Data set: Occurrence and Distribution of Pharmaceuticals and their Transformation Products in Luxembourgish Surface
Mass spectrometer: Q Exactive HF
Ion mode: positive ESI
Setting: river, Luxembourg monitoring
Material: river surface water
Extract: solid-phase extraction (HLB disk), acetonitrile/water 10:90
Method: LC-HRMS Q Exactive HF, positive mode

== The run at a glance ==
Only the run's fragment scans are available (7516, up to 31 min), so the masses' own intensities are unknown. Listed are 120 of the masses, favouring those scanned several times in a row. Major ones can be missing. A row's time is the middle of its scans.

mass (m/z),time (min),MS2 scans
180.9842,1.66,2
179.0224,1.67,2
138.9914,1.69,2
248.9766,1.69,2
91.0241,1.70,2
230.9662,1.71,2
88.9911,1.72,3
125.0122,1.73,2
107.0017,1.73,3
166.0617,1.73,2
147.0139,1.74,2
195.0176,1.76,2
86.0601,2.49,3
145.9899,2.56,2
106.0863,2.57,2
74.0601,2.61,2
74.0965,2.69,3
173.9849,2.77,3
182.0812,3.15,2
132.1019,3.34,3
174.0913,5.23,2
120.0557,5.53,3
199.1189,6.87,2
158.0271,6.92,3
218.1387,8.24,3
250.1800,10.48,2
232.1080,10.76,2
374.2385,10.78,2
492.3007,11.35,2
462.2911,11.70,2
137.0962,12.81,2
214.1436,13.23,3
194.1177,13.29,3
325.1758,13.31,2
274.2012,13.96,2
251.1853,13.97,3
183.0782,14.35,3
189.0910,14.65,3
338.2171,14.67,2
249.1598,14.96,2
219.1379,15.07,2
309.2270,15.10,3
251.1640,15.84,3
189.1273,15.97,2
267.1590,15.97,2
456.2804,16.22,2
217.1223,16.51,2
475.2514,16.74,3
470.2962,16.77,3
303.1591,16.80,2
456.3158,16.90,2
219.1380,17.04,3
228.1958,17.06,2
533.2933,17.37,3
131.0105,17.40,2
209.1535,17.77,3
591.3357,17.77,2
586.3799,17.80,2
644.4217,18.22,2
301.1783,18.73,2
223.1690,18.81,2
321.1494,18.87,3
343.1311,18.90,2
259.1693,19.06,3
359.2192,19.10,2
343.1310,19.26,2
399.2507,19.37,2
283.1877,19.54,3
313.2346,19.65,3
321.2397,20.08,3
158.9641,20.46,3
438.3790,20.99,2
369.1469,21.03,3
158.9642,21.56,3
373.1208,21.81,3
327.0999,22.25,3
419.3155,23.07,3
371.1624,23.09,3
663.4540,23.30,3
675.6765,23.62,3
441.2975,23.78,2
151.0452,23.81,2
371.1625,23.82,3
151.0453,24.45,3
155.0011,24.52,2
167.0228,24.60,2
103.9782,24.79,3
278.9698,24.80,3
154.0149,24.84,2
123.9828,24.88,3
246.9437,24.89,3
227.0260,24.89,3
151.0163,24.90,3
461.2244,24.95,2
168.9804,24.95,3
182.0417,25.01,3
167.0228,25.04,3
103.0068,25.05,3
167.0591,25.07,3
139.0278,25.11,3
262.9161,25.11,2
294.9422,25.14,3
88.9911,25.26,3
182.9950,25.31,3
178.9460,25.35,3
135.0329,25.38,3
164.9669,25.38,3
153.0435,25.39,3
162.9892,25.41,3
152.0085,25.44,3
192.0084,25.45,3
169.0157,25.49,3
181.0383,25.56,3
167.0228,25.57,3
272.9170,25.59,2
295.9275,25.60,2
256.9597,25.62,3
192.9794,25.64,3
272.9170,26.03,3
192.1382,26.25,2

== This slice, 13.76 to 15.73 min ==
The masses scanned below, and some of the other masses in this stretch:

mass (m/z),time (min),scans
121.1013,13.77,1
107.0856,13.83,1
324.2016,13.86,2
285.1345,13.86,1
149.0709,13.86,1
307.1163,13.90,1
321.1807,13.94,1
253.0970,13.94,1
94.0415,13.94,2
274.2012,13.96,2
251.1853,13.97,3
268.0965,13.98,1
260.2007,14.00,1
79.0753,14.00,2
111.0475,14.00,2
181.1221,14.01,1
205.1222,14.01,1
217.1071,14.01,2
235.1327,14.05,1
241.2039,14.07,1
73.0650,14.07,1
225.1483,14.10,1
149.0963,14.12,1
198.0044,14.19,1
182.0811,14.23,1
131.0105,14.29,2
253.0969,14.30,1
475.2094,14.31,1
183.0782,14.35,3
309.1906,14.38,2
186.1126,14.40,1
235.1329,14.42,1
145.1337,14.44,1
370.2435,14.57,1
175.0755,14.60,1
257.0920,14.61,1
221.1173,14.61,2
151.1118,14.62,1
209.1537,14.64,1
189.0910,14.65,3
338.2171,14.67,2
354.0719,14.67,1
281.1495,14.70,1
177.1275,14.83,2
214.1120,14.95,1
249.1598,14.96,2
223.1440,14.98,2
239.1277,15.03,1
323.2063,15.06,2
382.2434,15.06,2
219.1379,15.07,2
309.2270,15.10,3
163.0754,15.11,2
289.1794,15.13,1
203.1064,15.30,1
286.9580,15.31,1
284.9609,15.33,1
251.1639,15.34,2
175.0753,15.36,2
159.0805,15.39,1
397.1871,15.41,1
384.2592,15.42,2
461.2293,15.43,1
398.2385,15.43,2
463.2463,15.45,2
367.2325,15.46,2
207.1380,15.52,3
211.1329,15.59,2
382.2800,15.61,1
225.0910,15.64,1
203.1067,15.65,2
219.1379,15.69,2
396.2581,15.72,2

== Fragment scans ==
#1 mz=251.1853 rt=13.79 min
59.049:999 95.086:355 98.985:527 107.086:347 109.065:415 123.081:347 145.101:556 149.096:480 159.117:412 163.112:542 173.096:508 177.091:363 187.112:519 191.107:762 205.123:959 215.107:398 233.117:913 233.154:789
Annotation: Ion formula probably C12H27O5+.

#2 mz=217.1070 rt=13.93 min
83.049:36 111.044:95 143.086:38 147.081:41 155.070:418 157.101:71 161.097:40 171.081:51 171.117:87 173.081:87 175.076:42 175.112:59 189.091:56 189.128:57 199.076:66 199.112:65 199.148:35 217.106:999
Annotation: Small ions: 173.081 C8H13O4+, 155.070 C8H11O3+, 111.044 C6H7O2+, 83.049 C5H7O+. Ranked ion formulas (unconfirmed): C10H17O5+, score 0.50. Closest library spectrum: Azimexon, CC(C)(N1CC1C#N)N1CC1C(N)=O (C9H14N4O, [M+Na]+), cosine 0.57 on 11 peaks; too weak to name it.

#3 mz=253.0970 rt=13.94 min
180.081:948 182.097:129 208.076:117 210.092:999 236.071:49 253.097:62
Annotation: [M+H]+ of C15H12N2O2; best candidate, uncertain: Oxcarbazepine, NC(=O)N1c2ccccc2CC(=O)c2ccccc21.
Ranked candidates for C15H12N2O2 [M+H]+:
  Oxcarbazepine, NC(=O)N1c2ccccc2CC(=O)c2ccccc21, p=0.61
  Carbamazepine-10,11-epoxide, NC(=O)N1c2ccccc2C2OC2c2ccccc21, p=0.19
  something else, p=0.20
Assigned peaks:
  180.081: C13H10N+ (C2H3NO2 lost)
  182.097: C13H12N+ (C2HNO2 lost)
  208.076: C14H10NO+ (CH3NO lost)
  210.092: C14H12NO+ (HNCO lost)
  236.071: C15H10NO2+ (NH3 lost)
  253.097: C15H13N2O2+ precursor

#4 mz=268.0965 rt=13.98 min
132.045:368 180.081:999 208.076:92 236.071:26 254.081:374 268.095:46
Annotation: Composition C16H14NO3+; not identified further.
Assigned peaks:
  132.045: C8H6NO+
  180.081: C13H10N+ (C3H4O3 lost)
  208.076: C14H10NO+ (C2H4O2 lost)
  254.081: C15H12NO3+ (CH2 lost)
  268.095: C16H14NO3+ precursor

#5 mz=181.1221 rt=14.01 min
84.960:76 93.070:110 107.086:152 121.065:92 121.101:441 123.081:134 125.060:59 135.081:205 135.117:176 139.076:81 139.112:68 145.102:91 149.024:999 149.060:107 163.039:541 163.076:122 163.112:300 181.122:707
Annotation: Composition C11H17O2+; not identified further.

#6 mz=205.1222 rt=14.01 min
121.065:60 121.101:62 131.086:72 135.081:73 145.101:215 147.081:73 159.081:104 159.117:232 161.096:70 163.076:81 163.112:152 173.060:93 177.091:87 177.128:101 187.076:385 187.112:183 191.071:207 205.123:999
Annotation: Ion C13H17O2+, likely [M+H-H2O]+ of C13H18O3; structure open. A better scan would help confirm this.
Assigned peaks:
  121.065: C8H9O+ (C5H8O lost)
  121.101: C9H13+ (C4H4O2 lost)
  131.086: C10H11+ (C3H6O2 lost)
  135.081: C9H11O+ (C4H6O lost)
  145.101: C11H13+ (C2H4O2 lost)
  147.081: C10H11O+ (C3H6O lost)
  159.081: C11H11O+ (C2H6O lost)
  159.117: C12H15+ (CH2O2 lost)
  161.096: C11H13O+ (C2H4O lost)
  163.076: C10H11O2+ (C3H6 lost)
  163.112: C11H15O+ (C2H2O lost)
  177.091: C11H13O2+ (C2H4 lost)
  177.128: C12H17O+ (CO lost)
  187.112: C13H15O+ (H2O lost)
  205.123: C13H17O2+ precursor

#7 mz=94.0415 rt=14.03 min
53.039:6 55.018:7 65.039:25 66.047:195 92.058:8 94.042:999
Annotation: Losses from the precursor: CO to 66.047. Small ions: 65.039 C5H5+. Formula: undetermined. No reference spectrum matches.

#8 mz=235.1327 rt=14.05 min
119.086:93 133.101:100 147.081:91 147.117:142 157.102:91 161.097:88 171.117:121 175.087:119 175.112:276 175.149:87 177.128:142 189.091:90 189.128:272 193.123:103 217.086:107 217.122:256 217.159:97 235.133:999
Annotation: Losses from the precursor: H2O to 217.122, CH2O2 to 189.128, C2H4O2 to 175.112, CH2O2 + H2O to 171.117. Small ions: 171.117 C13H15+, 157.102 C12H13+, 147.117 C11H15+, 133.101 C10H13+, 119.086 C9H11+. Formula: undetermined. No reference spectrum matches.

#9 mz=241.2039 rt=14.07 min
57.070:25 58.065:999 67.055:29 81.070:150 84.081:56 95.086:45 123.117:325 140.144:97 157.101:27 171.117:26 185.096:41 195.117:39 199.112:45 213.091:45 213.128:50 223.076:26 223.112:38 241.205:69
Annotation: Small ions: 140.144 C9H18N+, 84.081 C5H10N+, 58.065 C3H8N+. Formula: undetermined. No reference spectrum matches.

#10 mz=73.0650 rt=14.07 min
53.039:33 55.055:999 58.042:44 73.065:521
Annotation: Ion C4H9O+, likely [M+H]+ of C4H8O; structure open.
Ranked candidates for C4H8O [M+H]+:
  Butanone, CCC(C)=O, p=0.47
  2-methylpropanal, CC(C)C=O, p=0.11
  something else, p=0.42
Assigned peaks:
  55.055: C4H7+ (H2O lost)
  73.065: C4H9O+ precursor

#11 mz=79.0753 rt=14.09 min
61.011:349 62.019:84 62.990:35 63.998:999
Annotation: Ion formula probably C3H11O2+. Another ion of the same compound would help confirm this.

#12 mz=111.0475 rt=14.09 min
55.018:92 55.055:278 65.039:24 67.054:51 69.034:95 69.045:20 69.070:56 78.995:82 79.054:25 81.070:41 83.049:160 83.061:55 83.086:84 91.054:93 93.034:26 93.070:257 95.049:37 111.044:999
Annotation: Formula: undetermined. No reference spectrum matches.

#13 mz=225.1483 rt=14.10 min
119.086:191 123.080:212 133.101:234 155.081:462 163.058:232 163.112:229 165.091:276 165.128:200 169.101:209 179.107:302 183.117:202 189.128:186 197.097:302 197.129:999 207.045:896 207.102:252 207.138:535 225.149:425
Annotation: Ion C13H21O3+, likely [M+H]+ of C13H20O3; structure open.
Assigned peaks:
  119.086: C9H11+
  123.080: C8H11O+
  133.101: C10H13+ (C3H8O3 lost)
  163.112: C11H15O+ (C2H6O2 lost)
  165.091: C10H13O2+ (C3H8O lost)
  165.128: C11H17O+ (C2H4O2 lost)
  179.107: C11H15O2+ (C2H6O lost)
  189.128: C13H17O+ (2 H2O lost)
  207.138: C13H19O2+ (H2O lost)
  225.149: C13H21O3+ precursor

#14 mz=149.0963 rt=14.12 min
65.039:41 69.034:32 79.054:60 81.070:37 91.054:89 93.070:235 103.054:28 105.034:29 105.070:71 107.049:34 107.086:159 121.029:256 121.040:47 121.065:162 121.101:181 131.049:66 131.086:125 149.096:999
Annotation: Composition C10H13O+; not identified further.
Assigned peaks:
  65.039: C5H5+ (C5H8O lost)
  69.034: C4H5O+ (C6H8 lost)
  79.054: C6H7+ (C4H6O lost)
  81.070: C6H9+ (C4H4O lost)
  91.054: C7H7+ (C3H6O lost)
  93.070: C7H9+ (C3H4O lost)
  103.054: C8H7+ (C2H6O lost)
  105.034: C7H5O+ (C3H8 lost)
  105.070: C8H9+ (C2H4O lost)
  107.049: C7H7O+ (C3H6 lost)
  107.086: C8H11+ (C2H2O lost)
  121.065: C8H9O+ (C2H4 lost)
  121.101: C9H13+ (CO lost)
  131.086: C10H11+ (H2O lost)
  149.096: C10H13O+ precursor

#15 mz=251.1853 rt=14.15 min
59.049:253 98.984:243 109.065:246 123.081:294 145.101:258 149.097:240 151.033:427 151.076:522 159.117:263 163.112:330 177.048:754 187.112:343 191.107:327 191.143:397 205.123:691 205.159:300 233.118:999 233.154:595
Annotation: Composition C12H27O5+; not identified further. A better scan would help confirm this.

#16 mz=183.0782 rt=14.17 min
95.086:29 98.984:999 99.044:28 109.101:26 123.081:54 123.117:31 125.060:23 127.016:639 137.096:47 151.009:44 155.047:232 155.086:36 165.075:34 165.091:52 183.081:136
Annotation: [M+H]+ of C6H15O4P; a weak lead is Triethyl phosphate, CCOP(=O)(OCC)OCC or something close to it. A better scan would help confirm this.
Ranked candidates for C6H15O4P [M+H]+:
  Triethyl phosphate, CCOP(=O)(OCC)OCC, p=0.45
  something else, p=0.55
Assigned peaks:
  98.984: H4O4P+ (C6H12 lost)
  127.016: C2H8O4P+ (C4H8 lost)
  155.047: C4H12O4P+ (C2H4 lost)

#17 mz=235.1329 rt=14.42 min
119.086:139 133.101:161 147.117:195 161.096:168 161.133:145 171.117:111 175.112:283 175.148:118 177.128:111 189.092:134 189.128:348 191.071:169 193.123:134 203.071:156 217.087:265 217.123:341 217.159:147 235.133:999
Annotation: Losses from the precursor: H2O to 217.123, CH2O2 to 189.128, C2H4O2 to 175.112, C2H2O3 to 161.133. Small ions: 171.117 C13H15+, 161.133 C12H17+, 147.117 C11H15+, 133.101 C10H13+, 119.086 C9H11+. Formula: undetermined. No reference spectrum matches.

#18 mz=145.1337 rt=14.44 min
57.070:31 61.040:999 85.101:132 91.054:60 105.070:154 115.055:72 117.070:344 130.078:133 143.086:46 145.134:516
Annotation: Ion C7H17N2O+, likely [M+H]+ of C7H16N2O; structure open.
Ranked candidates for C7H16N2O [M+H]+:
  N-hexyl-N-methylnitrous amide, CCCCCCN(C)N=O, p=0.10
  something else, p=0.90
Assigned peaks:
  85.101: C6H13+ (CH4N2O lost)
  145.134: C7H17N2O+ precursor

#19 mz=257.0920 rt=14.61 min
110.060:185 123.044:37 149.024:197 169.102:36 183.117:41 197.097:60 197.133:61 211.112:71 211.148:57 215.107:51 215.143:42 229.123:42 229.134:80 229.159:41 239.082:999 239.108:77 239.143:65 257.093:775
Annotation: Ion C14H13N2O3+, likely [M+H]+ of C14H12N2O3; structure open.
Assigned peaks:
  110.060: C6H8NO+
  149.024: C8H5O3+
  239.082: C14H11N2O2+ (H2O lost)
  257.093: C14H13N2O3+ precursor

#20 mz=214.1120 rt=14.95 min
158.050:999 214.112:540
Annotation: Ion C8H16N5S+, likely [M+H]+ of C8H15N5S; structure open.
Ranked candidates for C8H15N5S [M+H]+:
  CSc1nc(N)nc(NC(C)(C)C)n1, p=0.40
  Simetryn, CCNc1nc(NCC)nc(SC)n1, p=0.10
  something else, p=0.50

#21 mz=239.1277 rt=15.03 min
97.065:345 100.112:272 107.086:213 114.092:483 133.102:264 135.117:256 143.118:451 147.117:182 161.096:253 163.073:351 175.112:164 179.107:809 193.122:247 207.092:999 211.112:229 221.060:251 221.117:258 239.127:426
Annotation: Composition C13H19O4+; not identified further.

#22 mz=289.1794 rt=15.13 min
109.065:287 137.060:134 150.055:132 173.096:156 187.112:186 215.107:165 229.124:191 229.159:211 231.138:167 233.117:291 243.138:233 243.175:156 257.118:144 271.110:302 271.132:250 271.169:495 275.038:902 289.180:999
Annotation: Ion formula probably C18H25O3+.
Assigned peaks:
  109.065: C7H9O+
  137.060: C8H9O2+
  173.096: C12H13O+
  187.112: C13H15O+
  215.107: C14H15O2+ (C4H10O lost)
  229.159: C16H21O+ (C2H4O2 lost)
  231.138: C15H19O2+ (C3H6O lost)
  233.117: C14H17O3+ (C4H8 lost)
  243.138: C16H19O2+ (C2H6O lost)
  243.175: C17H23O+ (CH2O2 lost)
  271.169: C18H23O2+ (H2O lost)
  289.180: C18H25O3+ precursor

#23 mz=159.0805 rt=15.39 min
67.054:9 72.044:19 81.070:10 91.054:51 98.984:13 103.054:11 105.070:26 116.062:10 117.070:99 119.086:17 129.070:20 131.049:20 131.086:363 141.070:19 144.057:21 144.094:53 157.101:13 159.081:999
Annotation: Composition C11H11O+; not identified further.
Assigned peaks:
  91.054: C7H7+ (C4H4O lost)
  105.070: C8H9+ (C3H2O lost)
  117.070: C9H9+ (C2H2O lost)
  129.070: C10H9+ (CH2O lost)
  131.049: C9H7O+ (C2H4 lost)
  131.086: C10H11+ (CO lost)
  141.070: C11H9+ (H2O lost)
  159.081: C11H11O+ precursor

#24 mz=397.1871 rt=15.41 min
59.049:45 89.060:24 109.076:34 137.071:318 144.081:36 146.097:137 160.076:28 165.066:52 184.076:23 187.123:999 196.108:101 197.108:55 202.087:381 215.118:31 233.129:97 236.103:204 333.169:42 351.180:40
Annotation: Ion C21H25N4O4+, likely [M+H]+ of C21H24N4O4; structure open.
Assigned peaks:
  59.049: C3H7O+
  137.071: C7H9N2O+
  146.097: C10H12N+
  165.066: C8H9N2O2+
  187.123: C12H15N2+
  196.108: C9H14N3O2+
  197.108: C13H13N2+
  202.087: C12H12NO2+
  233.129: C13H17N2O2+
  236.103: C11H14N3O3+

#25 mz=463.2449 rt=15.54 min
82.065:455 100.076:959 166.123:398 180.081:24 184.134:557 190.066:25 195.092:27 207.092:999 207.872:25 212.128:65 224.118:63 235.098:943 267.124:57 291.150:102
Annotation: Ion C25H31N6O3+, likely [M+H]+ of C25H30N6O3; structure open.
Assigned peaks:
  82.065: C5H8N+
  100.076: C5H10NO+
  166.123: C10H16NO+
  184.134: C10H18NO2+
  207.092: C14H11N2+
  212.128: C11H18NO3+
  224.118: C14H14N3+
  235.098: C14H11N4+
  267.124: C15H15N4O+
  291.150: C19H19N2O+

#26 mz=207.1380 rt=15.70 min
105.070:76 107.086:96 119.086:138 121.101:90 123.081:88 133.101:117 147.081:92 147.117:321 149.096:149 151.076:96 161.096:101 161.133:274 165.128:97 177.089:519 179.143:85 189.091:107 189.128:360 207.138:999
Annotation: Composition C13H19O2+; not identified further.
Assigned peaks:
  105.070: C8H9+
  107.086: C8H11+
  119.086: C9H11+ (C4H8O2 lost)
  121.101: C9H13+ (C4H6O2 lost)
  123.081: C8H11O+ (C5H8O lost)
  133.101: C10H13+ (C3H6O2 lost)
  147.081: C10H11O+ (C3H8O lost)
  147.117: C11H15+ (C2H4O2 lost)
  149.096: C10H13O+ (C3H6O lost)
  151.076: C9H11O2+ (C4H8 lost)
  161.096: C11H13O+ (C2H6O lost)
  161.133: C12H17+ (CH2O2 lost)
  165.128: C11H17O+ (C2H2O lost)
  179.143: C12H19O+ (CO lost)
  189.128: C13H17O+ (H2O lost)
  207.138: C13H19O2+ precursor

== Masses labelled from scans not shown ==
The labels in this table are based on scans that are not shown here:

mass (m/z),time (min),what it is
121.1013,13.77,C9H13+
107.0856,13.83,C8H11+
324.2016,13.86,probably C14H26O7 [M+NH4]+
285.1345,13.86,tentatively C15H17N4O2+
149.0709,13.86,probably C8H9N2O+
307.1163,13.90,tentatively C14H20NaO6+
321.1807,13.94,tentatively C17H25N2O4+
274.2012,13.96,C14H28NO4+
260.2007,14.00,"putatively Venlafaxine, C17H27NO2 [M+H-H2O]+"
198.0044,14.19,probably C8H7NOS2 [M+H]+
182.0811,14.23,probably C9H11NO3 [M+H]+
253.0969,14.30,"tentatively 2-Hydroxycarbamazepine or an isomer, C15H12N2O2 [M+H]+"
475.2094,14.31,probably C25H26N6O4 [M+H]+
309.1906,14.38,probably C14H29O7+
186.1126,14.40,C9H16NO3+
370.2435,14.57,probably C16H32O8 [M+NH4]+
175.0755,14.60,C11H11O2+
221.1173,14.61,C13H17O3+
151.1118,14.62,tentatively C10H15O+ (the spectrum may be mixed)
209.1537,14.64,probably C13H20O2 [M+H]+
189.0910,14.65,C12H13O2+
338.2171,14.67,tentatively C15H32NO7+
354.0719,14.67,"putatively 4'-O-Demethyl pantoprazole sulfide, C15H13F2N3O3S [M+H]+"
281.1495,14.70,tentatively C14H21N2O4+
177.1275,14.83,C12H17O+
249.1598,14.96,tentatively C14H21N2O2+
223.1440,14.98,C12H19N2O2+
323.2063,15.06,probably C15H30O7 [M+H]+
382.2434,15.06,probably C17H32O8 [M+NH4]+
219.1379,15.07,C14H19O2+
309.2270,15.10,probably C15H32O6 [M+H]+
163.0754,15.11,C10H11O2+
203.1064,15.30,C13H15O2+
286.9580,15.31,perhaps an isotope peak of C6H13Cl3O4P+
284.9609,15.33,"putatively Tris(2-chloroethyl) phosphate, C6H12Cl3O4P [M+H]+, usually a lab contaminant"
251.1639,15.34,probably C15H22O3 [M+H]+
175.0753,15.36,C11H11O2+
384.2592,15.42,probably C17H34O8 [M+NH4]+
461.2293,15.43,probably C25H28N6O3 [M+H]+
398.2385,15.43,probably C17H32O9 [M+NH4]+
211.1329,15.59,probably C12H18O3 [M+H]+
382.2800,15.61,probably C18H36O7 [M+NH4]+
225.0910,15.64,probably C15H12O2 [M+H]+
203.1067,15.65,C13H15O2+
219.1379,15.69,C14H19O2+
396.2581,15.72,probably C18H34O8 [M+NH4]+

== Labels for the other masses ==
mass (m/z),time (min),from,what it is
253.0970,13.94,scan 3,"tentatively Oxcarbazepine, C15H12N2O2 [M+H]+"
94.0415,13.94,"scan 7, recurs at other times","not assigned (perhaps background, or a peak's tail)"
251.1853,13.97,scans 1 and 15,tentatively C12H27O5+
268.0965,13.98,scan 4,C16H14NO3+
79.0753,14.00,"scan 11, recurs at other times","tentatively C3H11O2+ (perhaps background, or a peak's tail)"
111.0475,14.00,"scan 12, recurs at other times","not assigned (perhaps background, or a peak's tail)"
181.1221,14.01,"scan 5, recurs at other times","probably C11H17O2+ (perhaps background, or a peak's tail)"
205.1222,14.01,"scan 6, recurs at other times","probably C13H18O3 [M+H-H2O]+ (perhaps background, or a peak's tail)"
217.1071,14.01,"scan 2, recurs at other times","not assigned (perhaps background, or a peak's tail)"
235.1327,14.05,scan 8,not assigned
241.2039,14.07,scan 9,not assigned
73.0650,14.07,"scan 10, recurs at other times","probably C4H8O [M+H]+ (perhaps background, or a peak's tail)"
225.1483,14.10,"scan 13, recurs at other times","probably C13H20O3 [M+H]+ (perhaps background, or a peak's tail)"
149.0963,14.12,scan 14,C10H13O+
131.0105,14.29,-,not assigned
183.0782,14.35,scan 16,"tentatively Triethyl phosphate or an isomer, C6H15O4P [M+H]+, usually a lab contaminant"
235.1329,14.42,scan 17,not assigned
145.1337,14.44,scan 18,probably C7H16N2O [M+H]+
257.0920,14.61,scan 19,probably C14H12N2O3 [M+H]+
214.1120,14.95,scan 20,probably C8H15N5S [M+H]+
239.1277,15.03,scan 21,probably C13H19O4+
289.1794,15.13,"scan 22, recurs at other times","tentatively C18H25O3+ (perhaps background, or a peak's tail)"
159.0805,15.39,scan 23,C11H11O+
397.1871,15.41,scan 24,probably C21H24N4O4 [M+H]+
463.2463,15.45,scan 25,probably C25H30N6O3 [M+H]+
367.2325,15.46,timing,probably [M+H]+ of the molecule that gives 384.2592 (C17H34O8)
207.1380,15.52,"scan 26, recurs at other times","C13H19O2+ (perhaps background, or a peak's tail)"

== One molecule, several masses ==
- At 15.42 min, 2 masses probably come from one molecule, C17H34O8: 384.2592 [M+NH4]+ and 367.2325 [M+H]+.